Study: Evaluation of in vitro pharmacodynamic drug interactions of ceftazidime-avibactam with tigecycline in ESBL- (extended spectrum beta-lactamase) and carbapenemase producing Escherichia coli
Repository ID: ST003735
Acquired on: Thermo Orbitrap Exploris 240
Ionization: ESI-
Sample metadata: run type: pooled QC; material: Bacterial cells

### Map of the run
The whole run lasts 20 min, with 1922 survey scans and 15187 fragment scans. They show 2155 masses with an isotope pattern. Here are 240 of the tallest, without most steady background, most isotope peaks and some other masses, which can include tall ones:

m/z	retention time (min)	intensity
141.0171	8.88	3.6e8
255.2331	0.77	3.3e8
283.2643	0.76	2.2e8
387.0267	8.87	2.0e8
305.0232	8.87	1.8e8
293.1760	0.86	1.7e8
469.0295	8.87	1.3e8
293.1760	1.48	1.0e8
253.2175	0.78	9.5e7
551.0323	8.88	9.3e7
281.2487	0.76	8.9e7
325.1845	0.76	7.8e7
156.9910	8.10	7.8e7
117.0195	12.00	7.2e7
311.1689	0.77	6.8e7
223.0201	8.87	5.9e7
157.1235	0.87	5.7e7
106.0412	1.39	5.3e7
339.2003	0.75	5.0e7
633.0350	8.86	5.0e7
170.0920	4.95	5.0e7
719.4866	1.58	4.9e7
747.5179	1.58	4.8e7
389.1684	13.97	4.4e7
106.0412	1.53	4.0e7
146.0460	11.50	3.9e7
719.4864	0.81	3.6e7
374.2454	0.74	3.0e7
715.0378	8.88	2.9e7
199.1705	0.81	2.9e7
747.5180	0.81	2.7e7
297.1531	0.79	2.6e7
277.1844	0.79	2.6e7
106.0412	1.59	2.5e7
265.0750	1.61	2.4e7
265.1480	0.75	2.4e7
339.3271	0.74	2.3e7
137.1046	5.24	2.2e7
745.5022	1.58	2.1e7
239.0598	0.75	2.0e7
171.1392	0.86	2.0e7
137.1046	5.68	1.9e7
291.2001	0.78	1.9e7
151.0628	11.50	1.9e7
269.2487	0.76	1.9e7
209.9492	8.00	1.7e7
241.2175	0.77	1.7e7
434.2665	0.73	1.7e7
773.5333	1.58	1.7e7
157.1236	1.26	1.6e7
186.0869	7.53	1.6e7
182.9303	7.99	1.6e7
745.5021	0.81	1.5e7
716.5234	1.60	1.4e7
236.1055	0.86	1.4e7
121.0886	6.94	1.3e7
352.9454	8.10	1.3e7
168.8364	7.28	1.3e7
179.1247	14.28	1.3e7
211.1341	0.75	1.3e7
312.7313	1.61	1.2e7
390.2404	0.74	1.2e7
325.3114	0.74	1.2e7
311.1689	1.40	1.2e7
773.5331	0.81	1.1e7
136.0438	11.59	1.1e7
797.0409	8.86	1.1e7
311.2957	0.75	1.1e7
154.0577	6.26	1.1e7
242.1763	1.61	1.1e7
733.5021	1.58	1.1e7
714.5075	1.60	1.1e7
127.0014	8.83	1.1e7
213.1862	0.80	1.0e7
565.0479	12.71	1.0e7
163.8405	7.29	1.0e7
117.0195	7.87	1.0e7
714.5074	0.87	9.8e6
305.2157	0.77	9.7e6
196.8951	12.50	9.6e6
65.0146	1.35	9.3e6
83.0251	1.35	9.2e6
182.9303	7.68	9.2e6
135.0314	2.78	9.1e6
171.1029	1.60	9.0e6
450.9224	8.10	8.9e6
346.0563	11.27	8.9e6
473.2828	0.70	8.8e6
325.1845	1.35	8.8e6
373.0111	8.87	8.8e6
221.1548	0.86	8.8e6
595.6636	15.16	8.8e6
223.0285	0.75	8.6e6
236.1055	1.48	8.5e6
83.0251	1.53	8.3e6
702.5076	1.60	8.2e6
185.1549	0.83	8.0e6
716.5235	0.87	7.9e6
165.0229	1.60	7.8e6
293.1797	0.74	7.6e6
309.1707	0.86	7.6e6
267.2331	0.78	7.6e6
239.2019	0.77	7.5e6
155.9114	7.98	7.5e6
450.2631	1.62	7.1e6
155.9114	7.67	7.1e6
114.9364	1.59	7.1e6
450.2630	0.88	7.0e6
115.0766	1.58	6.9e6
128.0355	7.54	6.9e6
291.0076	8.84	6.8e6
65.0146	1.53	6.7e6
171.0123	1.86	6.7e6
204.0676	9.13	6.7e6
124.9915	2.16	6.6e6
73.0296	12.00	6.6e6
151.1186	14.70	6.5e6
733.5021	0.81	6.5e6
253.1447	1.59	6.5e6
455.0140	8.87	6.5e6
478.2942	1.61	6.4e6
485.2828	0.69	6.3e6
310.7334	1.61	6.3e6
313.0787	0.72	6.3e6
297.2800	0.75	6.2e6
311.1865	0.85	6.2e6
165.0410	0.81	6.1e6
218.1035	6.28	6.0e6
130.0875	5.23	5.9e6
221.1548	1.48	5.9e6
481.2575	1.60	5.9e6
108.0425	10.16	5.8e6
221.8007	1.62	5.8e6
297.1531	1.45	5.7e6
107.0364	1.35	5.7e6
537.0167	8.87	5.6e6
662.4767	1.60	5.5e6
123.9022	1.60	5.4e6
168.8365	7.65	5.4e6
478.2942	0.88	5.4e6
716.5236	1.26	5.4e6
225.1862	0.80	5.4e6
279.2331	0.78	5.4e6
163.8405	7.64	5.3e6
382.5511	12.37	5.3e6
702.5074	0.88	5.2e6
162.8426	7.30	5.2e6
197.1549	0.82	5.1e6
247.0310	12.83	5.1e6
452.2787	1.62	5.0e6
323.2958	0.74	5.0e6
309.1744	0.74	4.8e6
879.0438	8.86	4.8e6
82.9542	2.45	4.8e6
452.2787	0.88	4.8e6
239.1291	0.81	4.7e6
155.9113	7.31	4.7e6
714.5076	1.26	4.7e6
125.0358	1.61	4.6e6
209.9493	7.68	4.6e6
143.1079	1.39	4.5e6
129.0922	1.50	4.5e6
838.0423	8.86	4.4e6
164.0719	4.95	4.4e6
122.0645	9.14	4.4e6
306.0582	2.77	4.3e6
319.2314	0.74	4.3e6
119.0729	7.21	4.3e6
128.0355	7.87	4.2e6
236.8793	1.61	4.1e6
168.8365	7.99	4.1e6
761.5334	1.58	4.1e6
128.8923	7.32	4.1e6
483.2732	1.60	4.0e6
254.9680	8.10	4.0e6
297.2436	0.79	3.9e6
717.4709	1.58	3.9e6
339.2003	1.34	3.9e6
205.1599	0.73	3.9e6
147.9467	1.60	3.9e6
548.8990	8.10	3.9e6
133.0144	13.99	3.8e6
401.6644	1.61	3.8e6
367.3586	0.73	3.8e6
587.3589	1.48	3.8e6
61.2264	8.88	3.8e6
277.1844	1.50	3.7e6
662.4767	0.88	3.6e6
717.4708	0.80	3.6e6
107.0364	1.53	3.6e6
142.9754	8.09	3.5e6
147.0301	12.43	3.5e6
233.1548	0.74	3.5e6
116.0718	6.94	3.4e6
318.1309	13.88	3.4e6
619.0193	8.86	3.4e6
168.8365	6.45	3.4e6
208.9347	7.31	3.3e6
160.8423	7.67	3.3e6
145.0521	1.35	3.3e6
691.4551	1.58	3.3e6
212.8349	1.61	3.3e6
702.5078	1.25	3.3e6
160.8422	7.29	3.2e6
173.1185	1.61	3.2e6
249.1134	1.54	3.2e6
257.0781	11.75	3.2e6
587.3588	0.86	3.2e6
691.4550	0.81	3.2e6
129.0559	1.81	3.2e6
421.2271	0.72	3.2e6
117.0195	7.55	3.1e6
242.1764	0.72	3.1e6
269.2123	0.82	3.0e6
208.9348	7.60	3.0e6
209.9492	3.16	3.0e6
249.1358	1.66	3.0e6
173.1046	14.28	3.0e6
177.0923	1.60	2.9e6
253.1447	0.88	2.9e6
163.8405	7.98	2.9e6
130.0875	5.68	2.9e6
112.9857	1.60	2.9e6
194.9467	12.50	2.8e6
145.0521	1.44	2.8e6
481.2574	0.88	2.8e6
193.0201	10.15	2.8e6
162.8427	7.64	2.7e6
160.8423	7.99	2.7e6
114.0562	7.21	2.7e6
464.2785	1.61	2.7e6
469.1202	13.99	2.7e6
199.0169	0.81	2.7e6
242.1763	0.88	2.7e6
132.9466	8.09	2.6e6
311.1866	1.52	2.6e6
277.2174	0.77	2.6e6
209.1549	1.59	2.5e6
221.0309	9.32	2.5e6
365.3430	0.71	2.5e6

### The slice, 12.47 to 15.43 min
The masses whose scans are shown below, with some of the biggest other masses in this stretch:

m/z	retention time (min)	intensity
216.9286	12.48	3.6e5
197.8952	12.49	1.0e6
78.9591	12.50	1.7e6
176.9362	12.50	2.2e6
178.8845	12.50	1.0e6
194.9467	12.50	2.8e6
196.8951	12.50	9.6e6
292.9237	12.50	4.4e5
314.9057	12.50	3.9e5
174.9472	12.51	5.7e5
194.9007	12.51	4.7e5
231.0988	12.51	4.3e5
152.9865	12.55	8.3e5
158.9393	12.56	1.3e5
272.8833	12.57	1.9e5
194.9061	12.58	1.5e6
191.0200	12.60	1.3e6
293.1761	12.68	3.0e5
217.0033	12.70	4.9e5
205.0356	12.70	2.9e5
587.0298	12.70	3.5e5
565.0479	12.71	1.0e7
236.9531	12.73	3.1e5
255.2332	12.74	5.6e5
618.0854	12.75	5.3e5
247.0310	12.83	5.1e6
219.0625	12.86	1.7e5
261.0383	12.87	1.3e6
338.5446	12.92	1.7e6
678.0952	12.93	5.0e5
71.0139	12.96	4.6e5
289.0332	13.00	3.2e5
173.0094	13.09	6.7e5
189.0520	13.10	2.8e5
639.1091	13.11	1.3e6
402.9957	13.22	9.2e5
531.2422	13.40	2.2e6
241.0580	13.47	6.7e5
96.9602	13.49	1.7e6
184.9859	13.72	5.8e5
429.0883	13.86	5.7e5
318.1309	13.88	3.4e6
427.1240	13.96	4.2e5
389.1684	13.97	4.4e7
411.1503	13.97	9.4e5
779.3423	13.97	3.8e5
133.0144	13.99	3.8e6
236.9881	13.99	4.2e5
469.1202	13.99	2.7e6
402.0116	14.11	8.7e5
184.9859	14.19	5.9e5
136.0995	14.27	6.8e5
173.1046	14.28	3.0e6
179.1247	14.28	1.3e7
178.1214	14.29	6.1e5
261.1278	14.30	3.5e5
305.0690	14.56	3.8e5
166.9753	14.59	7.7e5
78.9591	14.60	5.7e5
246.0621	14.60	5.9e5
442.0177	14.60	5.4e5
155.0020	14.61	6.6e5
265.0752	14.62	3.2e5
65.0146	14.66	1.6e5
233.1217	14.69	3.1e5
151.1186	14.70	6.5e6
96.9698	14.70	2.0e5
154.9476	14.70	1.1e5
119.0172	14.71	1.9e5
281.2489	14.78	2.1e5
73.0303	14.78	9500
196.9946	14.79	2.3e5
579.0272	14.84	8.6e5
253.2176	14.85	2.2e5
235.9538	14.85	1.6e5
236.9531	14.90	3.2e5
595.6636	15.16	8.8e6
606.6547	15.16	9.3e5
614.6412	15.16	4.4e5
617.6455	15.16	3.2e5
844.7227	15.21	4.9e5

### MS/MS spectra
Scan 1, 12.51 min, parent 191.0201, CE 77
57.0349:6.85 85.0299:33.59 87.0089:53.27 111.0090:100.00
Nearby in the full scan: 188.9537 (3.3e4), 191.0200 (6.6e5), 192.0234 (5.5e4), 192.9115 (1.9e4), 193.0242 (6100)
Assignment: [M-H]- of C6H8O7; best candidate, uncertain: Citric acid, O=C(O)CC(O)(CC(=O)O)C(=O)O.
Assigned peaks:
  111.0090 C5H3O3-
  87.0089 C3H3O3-
  85.0299 C4H5O2-
  57.0349 C3H5O-
Chance of each structure for C6H8O7 [M-H]-:
  Citric acid, O=C(O)CC(O)(CC(=O)O)C(=O)O: 0.51
  something else: 0.49

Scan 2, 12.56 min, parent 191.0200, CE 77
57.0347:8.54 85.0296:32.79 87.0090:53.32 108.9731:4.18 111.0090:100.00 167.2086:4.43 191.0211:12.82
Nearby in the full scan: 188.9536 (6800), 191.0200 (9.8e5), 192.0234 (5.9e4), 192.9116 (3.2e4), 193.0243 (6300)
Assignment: [M-H]- of C6H8O7; best candidate, uncertain: Citric acid, O=C(O)CC(O)(CC(=O)O)C(=O)O.
Assigned peaks:
  191.0211 C6H7O7- (precursor)
  111.0090 C5H3O3-
  87.0090 C3H3O3-
  85.0296 C4H5O2-
  57.0347 C3H5O-
Chance of each structure for C6H8O7 [M-H]-:
  Citric acid, O=C(O)CC(O)(CC(=O)O)C(=O)O: 0.51
  something else: 0.49

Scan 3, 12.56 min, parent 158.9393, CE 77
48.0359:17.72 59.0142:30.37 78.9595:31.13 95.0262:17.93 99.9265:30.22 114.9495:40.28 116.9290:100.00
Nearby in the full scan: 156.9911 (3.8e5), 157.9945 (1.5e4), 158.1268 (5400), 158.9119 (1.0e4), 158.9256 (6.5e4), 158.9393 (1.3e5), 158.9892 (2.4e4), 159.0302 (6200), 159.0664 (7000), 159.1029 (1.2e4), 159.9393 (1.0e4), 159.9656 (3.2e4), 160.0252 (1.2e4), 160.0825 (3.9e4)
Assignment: Likely metal adduct ion.

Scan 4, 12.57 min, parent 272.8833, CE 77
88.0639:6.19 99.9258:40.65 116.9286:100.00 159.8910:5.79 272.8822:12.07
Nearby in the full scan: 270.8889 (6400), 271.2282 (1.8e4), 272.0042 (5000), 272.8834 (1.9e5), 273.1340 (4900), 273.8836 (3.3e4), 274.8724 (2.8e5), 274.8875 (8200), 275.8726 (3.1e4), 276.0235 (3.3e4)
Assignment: Likely inorganic or metal-containing ion. A better scan would help confirm this.

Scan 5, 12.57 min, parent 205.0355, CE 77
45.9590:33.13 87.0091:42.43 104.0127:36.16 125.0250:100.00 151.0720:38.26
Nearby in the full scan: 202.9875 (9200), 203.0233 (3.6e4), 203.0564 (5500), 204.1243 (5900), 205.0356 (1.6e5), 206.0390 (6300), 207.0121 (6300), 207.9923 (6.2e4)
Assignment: [M-H]- of C7H10O7; best candidate, uncertain: 2-methylcitrate, CC(C(=O)O)C(O)(CC(=O)O)C(=O)O.
Assigned peaks:
  125.0250 C6H5O3-
  87.0091 C3H3O3-
Chance of each structure for C7H10O7 [M-H]-:
  2-methylcitrate, CC(C(=O)O)C(O)(CC(=O)O)C(=O)O: 0.60
  Homocitric acid, O=C(O)CCC(O)(CC(=O)O)C(=O)O: 0.14
  3-(carboxymethyl)-3-hydroxypentanedioic acid, O=C(O)CC(O)(CC(=O)O)CC(=O)O: 0.06
  something else: 0.20

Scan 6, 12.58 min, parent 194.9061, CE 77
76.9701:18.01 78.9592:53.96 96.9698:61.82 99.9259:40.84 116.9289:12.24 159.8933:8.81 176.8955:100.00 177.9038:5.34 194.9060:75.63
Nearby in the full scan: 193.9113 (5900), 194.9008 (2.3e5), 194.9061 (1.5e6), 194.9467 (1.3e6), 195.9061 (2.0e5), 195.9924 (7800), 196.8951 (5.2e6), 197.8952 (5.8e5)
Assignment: Likely inorganic or metal-containing ion. The spectrum may be mixed.

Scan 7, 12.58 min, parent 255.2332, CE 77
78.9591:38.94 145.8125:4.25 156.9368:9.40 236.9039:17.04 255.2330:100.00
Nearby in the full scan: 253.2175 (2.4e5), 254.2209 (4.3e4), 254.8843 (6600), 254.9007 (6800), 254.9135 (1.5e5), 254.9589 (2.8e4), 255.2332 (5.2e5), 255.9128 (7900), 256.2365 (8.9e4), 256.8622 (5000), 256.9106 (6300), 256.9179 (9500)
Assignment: Best ion formula, uncertain: C16H31O2-.

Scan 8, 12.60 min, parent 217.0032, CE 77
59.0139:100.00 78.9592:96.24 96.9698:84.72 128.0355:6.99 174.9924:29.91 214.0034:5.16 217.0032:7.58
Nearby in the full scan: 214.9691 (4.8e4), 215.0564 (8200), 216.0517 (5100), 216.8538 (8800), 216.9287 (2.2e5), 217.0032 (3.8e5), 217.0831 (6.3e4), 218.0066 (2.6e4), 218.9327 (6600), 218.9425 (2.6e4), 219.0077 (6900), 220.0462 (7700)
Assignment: Likely inorganic or metal-containing ion. A better scan would help confirm this.

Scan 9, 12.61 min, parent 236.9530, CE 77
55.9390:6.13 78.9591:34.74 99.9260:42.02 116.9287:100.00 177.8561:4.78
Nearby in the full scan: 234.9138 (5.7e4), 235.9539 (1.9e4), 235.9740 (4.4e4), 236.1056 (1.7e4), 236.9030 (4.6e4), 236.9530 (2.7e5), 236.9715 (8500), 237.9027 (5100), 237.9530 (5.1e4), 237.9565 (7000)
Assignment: Likely inorganic or metal-containing ion.

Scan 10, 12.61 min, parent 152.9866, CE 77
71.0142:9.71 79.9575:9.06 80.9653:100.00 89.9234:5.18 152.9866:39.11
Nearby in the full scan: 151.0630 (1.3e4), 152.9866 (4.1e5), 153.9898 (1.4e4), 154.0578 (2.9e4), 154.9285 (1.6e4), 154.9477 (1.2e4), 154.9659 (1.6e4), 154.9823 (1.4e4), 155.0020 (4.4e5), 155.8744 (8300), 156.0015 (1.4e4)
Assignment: [M-H]- of C3H6O5S; best candidate, uncertain: 3-Sulfopropanoic acid, O=C(O)CCS(=O)(=O)O. Likely class: Organic sulfonic acids and derivatives.
Assigned peaks:
  152.9866 C3H5O5S- (precursor)
  80.9653 HO3S-
  71.0142 C3H3O2-
Chance of each structure for C3H6O5S [M-H]-:
  3-Sulfopropanoic acid, O=C(O)CCS(=O)(=O)O: 0.58
  3-hydroxy-2-oxopropane-1-sulfonic acid, O=C(CO)CS(=O)(=O)O: 0.05
  something else: 0.37

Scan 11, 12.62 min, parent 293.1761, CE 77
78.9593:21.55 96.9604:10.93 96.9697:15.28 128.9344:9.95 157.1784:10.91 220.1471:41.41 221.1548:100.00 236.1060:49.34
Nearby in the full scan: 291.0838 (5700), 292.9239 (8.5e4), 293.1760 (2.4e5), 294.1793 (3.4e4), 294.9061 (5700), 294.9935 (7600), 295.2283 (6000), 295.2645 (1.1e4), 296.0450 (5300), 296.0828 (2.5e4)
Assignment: Formula candidates: C17H25O4- 0.84. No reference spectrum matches.

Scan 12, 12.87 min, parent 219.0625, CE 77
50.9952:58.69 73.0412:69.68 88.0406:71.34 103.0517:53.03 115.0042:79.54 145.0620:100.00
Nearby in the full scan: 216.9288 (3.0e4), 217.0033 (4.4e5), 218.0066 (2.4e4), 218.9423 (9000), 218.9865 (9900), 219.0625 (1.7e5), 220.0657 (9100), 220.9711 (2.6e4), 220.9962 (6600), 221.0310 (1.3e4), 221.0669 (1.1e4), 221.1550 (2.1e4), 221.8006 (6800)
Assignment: Composition C7H11N2O6-; not identified further.
Assigned peaks:
  145.0620 C5H9N2O3-
  115.0042 C4H3O4-
  103.0517 C3H7N2O2-
  88.0406 C3H6NO2-
  73.0412 C2H5N2O-

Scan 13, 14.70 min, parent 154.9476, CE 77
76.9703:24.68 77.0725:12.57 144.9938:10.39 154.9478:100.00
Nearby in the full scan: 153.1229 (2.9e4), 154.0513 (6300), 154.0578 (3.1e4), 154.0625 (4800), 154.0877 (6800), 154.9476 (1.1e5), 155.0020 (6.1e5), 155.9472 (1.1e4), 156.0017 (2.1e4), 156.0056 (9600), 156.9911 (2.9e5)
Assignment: Best ion formula, uncertain: C2H3O4S2-. A better scan would help confirm this. The spectrum may be mixed.
Assigned peaks:
  154.9478 C2H3O4S2- (precursor)
  76.9703 CHO2S-

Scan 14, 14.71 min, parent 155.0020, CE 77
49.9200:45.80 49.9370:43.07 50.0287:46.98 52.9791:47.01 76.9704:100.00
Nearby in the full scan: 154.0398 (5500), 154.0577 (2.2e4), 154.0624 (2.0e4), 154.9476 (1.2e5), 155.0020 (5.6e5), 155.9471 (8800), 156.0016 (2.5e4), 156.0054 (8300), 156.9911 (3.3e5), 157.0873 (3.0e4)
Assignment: Best ion formula, uncertain: C3H7O5S-.

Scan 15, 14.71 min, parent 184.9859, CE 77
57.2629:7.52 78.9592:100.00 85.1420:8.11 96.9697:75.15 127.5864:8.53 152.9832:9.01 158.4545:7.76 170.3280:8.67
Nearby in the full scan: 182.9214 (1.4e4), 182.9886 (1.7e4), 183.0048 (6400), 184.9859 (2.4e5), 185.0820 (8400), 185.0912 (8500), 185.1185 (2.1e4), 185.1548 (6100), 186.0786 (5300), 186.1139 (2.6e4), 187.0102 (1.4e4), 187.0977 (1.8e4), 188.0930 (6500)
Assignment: Tentatively 3-phosphoglyceric acid, O=C(O)C(O)COP(=O)(O)O or a related isomer (C3H7O7P, [M-H]-).
Assigned peaks:
  96.9697 H2O4P-
  78.9592 O3P-
Chance of each structure for C3H7O7P [M-H]-:
  3-phosphoglyceric acid, O=C(O)C(O)COP(=O)(O)O: 0.48
  2-phosphoglyceric acid, O=C(O)C(CO)OP(=O)(O)O: 0.24
  (3-hydroperoxy-2-oxopropyl) dihydrogen phosphate, O=C(COO)COP(=O)(O)O: 0.05
  something else: 0.23

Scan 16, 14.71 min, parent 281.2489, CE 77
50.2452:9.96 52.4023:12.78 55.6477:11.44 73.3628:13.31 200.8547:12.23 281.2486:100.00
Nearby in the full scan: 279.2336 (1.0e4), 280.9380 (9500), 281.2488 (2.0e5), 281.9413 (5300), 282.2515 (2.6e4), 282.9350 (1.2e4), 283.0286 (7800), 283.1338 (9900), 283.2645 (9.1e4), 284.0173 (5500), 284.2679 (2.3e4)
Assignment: Composition C18H33O2-; not identified further. A better scan would help confirm this.

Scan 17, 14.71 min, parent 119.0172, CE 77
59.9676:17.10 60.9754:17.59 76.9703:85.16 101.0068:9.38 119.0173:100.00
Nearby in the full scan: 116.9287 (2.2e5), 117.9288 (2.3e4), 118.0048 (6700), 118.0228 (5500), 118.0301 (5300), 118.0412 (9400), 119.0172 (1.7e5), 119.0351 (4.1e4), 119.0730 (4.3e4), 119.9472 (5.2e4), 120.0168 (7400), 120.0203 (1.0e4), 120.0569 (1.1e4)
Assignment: Best ion formula, uncertain: C4H7O2S-.
Assigned peaks:
  119.0173 C4H7O2S- (precursor)
  101.0068 C4H5OS-
  76.9703 CHO2S-
  60.9754 CHOS-

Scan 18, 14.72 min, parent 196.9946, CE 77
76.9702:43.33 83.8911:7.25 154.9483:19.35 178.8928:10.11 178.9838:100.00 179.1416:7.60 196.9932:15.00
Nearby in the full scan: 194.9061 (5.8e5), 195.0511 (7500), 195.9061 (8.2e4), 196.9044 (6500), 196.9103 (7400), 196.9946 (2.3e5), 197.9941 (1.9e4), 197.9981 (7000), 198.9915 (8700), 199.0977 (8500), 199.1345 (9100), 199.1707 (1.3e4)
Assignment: Likely inorganic or metal-containing ion.

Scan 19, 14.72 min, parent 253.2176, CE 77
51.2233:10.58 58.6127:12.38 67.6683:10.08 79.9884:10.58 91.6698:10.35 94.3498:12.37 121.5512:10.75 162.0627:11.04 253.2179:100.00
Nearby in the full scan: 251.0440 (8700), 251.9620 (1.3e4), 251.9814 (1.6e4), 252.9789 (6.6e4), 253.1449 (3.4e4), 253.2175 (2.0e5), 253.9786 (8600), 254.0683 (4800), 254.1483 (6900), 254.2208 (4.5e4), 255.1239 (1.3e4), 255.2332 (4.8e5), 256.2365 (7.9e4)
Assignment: Composition C16H29O2-; not identified further. A better scan would help confirm this.

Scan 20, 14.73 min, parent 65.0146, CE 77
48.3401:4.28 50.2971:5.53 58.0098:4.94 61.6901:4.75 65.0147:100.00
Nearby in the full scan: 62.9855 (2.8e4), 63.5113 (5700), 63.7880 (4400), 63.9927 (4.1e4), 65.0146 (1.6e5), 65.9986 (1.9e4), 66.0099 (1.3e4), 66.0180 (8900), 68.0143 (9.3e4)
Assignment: Composition C3HN2-; not identified further. A better scan would help confirm this.

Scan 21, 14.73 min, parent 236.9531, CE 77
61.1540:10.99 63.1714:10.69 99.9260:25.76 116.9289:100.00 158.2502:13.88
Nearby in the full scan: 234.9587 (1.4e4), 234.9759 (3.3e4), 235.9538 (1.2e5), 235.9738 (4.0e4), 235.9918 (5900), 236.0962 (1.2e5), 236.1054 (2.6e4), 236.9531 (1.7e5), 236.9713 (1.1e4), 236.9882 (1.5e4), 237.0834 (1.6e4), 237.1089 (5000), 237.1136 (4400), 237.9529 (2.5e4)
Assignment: Likely inorganic or metal-containing ion. A better scan would help confirm this.

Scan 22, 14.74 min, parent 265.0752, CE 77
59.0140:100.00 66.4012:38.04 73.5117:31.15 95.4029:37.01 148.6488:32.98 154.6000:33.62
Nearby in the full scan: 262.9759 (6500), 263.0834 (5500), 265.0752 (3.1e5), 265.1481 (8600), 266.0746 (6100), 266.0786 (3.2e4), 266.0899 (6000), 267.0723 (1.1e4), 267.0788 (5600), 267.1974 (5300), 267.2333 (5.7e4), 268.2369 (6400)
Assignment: Composition C10H17O6S-; not identified further. A better scan would help confirm this. Some main peaks are unassigned, so the spectrum may be mixed.

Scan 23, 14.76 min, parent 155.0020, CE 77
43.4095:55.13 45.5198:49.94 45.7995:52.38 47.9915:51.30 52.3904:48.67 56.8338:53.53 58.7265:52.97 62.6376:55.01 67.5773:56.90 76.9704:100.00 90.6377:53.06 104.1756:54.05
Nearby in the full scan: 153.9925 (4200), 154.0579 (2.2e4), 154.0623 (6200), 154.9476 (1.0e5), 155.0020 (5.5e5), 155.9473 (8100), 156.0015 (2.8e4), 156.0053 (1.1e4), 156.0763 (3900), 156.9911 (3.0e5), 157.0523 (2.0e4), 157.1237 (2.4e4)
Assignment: Best ion formula, uncertain: C3H7O5S-. A better scan would help confirm this.

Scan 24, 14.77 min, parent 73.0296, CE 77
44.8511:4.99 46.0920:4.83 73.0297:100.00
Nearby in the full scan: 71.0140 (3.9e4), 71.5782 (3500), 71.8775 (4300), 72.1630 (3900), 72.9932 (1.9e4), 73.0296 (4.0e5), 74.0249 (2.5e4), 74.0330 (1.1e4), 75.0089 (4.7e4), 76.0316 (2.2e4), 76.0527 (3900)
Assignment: Composition C3H5O2-; not identified further. A better scan would help confirm this.

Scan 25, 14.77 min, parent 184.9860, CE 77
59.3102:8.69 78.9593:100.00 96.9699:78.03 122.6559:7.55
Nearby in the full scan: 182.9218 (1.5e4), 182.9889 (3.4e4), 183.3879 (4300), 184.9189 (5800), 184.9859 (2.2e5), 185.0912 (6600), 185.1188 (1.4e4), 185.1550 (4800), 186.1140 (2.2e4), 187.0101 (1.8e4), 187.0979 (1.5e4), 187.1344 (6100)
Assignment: [M-H]- of C3H7O7P; best candidate, uncertain: 3-phosphoglyceric acid, O=C(O)C(O)COP(=O)(O)O.
Assigned peaks:
  96.9699 H2O4P-
  78.9593 O3P-
Chance of each structure for C3H7O7P [M-H]-:
  3-phosphoglyceric acid, O=C(O)C(O)COP(=O)(O)O: 0.59
  2-phosphoglyceric acid, O=C(O)C(CO)OP(=O)(O)O: 0.22
  phosphono 2,3-dihydroxypropanoate, O=C(OP(=O)(O)O)C(O)CO: 0.03
  something else: 0.16

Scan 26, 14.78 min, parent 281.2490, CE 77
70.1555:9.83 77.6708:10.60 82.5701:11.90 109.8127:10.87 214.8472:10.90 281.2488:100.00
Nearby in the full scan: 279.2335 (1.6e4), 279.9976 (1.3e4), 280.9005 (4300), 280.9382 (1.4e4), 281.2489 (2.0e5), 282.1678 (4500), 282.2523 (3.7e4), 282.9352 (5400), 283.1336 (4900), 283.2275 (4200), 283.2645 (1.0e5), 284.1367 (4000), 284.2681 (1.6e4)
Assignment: Composition C18H33O2-; not identified further. A better scan would help confirm this.

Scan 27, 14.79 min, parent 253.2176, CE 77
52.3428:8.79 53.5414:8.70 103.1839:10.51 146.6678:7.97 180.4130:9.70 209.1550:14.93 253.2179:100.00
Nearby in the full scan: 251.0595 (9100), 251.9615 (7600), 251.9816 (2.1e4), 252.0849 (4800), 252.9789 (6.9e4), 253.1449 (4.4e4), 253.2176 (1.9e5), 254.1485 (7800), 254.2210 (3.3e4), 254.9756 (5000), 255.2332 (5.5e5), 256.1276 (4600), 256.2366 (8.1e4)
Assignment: Composition C16H29O2-; not identified further. A better scan would help confirm this.

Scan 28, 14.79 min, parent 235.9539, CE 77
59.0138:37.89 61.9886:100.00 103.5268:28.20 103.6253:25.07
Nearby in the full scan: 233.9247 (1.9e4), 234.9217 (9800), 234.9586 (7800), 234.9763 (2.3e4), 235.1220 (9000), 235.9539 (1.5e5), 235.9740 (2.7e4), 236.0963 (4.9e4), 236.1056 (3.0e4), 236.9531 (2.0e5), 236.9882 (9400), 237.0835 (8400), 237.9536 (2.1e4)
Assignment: Likely inorganic or metal-containing ion.

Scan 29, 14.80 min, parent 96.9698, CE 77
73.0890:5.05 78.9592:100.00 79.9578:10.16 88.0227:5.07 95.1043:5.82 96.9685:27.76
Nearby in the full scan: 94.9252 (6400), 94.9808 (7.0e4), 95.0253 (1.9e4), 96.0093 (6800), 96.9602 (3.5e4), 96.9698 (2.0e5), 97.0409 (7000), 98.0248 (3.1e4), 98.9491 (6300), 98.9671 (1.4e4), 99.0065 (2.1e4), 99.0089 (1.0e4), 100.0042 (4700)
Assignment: Best ion formula, uncertain: CH2ClO3-. A better scan would help confirm this.
Assigned peaks:
  78.9592 CClO2-
Chance of each structure for CH3ClO3 [M-H]-:
  chloromethanetriol, OC(O)(O)Cl: 0.21
  something else: 0.79

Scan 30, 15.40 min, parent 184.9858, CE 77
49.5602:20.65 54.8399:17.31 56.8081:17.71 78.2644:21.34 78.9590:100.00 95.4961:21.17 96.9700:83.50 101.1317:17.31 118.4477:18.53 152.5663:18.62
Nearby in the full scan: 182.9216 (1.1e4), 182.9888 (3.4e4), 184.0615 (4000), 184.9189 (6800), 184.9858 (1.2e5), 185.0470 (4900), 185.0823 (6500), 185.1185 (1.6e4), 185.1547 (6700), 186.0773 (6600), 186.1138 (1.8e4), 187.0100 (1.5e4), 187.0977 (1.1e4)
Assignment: C3H6O7P-; most likely C3H7O7P as [M-H]-. No structure assigned.
Assigned peaks:
  96.9700 H2O4P-
  78.9590 O3P-
Chance of each structure for C3H7O7P [M-H]-:
  3-phosphoglyceric acid, O=C(O)C(O)COP(=O)(O)O: 0.21
  2-phosphoglyceric acid, O=C(O)C(CO)OP(=O)(O)O: 0.12
  something else: 0.67

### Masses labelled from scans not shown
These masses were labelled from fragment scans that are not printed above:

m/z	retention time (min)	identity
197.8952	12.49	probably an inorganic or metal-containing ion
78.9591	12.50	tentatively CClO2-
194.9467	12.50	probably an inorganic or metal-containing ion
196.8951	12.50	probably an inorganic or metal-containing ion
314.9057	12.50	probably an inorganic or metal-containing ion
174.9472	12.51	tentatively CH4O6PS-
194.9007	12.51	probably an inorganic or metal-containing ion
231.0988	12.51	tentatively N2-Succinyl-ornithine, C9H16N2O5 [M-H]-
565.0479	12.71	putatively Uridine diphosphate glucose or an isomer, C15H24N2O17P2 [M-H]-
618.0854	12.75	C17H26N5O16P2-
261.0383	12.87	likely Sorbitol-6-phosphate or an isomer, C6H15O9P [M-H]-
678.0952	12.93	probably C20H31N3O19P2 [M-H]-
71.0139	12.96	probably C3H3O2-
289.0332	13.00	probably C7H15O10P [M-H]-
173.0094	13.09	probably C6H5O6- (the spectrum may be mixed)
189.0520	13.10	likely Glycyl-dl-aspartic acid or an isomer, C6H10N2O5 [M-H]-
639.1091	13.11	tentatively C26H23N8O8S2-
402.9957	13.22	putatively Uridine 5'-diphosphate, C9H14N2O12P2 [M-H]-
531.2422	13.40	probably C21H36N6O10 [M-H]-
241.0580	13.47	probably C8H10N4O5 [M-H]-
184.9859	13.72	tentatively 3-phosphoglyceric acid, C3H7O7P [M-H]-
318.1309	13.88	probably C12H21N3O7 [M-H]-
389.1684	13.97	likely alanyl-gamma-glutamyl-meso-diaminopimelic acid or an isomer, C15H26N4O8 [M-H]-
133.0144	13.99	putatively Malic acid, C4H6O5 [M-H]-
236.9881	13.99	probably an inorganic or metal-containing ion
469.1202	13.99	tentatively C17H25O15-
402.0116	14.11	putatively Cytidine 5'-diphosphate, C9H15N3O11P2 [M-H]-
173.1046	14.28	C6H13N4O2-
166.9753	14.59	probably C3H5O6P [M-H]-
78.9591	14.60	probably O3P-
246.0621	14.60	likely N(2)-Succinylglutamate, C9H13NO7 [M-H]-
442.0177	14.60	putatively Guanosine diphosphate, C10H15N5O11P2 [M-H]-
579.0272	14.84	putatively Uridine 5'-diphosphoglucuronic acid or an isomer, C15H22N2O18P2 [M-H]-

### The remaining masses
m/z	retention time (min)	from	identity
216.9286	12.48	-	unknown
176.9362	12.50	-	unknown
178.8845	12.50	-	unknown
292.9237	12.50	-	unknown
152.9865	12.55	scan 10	tentatively 3-Sulfopropanoic acid, C3H6O5S [M-H]-
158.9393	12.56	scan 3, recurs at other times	probably a metal adduct ion (perhaps background, or a peak's tail)
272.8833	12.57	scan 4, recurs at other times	probably an inorganic or metal-containing ion (perhaps background, or a peak's tail)
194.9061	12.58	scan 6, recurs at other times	probably an inorganic or metal-containing ion (perhaps background, or a peak's tail)
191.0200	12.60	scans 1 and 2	tentatively Citric acid, C6H8O7 [M-H]-
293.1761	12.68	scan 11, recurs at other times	unknown (perhaps background, or a peak's tail)
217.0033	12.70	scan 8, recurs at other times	probably an inorganic or metal-containing ion (perhaps background, or a peak's tail)
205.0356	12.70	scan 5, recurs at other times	tentatively 2-methylcitrate, C7H10O7 [M-H]- (perhaps background, or a peak's tail)
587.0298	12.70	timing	probably [M+Na-2H]- of the molecule that gives 565.0479 (putatively Uridine diphosphate glucose or an isomer)
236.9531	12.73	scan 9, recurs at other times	probably an inorganic or metal-containing ion (perhaps background, or a peak's tail)
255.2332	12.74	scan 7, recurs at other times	tentatively C16H31O2- (perhaps background, or a peak's tail)
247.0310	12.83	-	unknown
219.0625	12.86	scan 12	C7H11N2O6-
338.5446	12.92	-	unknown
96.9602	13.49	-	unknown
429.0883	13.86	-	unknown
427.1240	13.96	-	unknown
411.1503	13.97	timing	probably [M+Na-2H]- of the molecule that gives 389.1684 (C15H26N4O8)
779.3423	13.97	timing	probably [2M-H]- of the molecule that gives 389.1684 (C15H26N4O8)
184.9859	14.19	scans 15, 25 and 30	tentatively 3-phosphoglyceric acid or an isomer, C3H7O7P [M-H]-
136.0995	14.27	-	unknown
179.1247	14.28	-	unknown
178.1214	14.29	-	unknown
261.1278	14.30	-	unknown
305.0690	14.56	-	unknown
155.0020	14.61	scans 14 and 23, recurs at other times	tentatively C3H7O5S- (perhaps background, or a peak's tail)
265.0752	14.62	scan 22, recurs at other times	probably C10H17O6S- (the spectrum may be mixed) (perhaps background, or a peak's tail)
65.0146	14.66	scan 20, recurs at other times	probably C3HN2- (perhaps background, or a peak's tail)
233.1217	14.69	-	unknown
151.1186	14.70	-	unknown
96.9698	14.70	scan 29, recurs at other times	tentatively CH2ClO3- (perhaps background, or a peak's tail)
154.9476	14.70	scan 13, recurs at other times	tentatively C2H3O4S2- (the spectrum may be mixed) (perhaps background, or a peak's tail)
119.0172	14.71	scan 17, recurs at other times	tentatively C4H7O2S- (perhaps background, or a peak's tail)
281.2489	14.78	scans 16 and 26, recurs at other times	probably C18H33O2- (perhaps background, or a peak's tail)
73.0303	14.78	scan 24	probably C3H5O2-
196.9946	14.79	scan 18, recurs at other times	probably an inorganic or metal-containing ion (perhaps background, or a peak's tail)
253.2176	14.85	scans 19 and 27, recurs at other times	probably C16H29O2- (perhaps background, or a peak's tail)
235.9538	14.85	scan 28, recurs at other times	probably an inorganic or metal-containing ion (perhaps background, or a peak's tail)
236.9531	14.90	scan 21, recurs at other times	probably an inorganic or metal-containing ion (perhaps background, or a peak's tail)
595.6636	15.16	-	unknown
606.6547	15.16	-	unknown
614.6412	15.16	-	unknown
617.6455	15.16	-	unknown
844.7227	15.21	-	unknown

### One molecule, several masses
- At 12.71 min, 2 masses probably come from one molecule, putatively Uridine diphosphate glucose or an isomer (C15H24N2O17P2): 565.0479 [M-H]- and 587.0298 [M+Na-2H]-.
- At 13.97 min, 3 masses probably come from one molecule, likely alanyl-gamma-glutamyl-meso-diaminopimelic acid or an isomer (C15H26N4O8): 389.1684 [M-H]-, 411.1503 [M+Na-2H]- and 779.3423 [2M-H]-.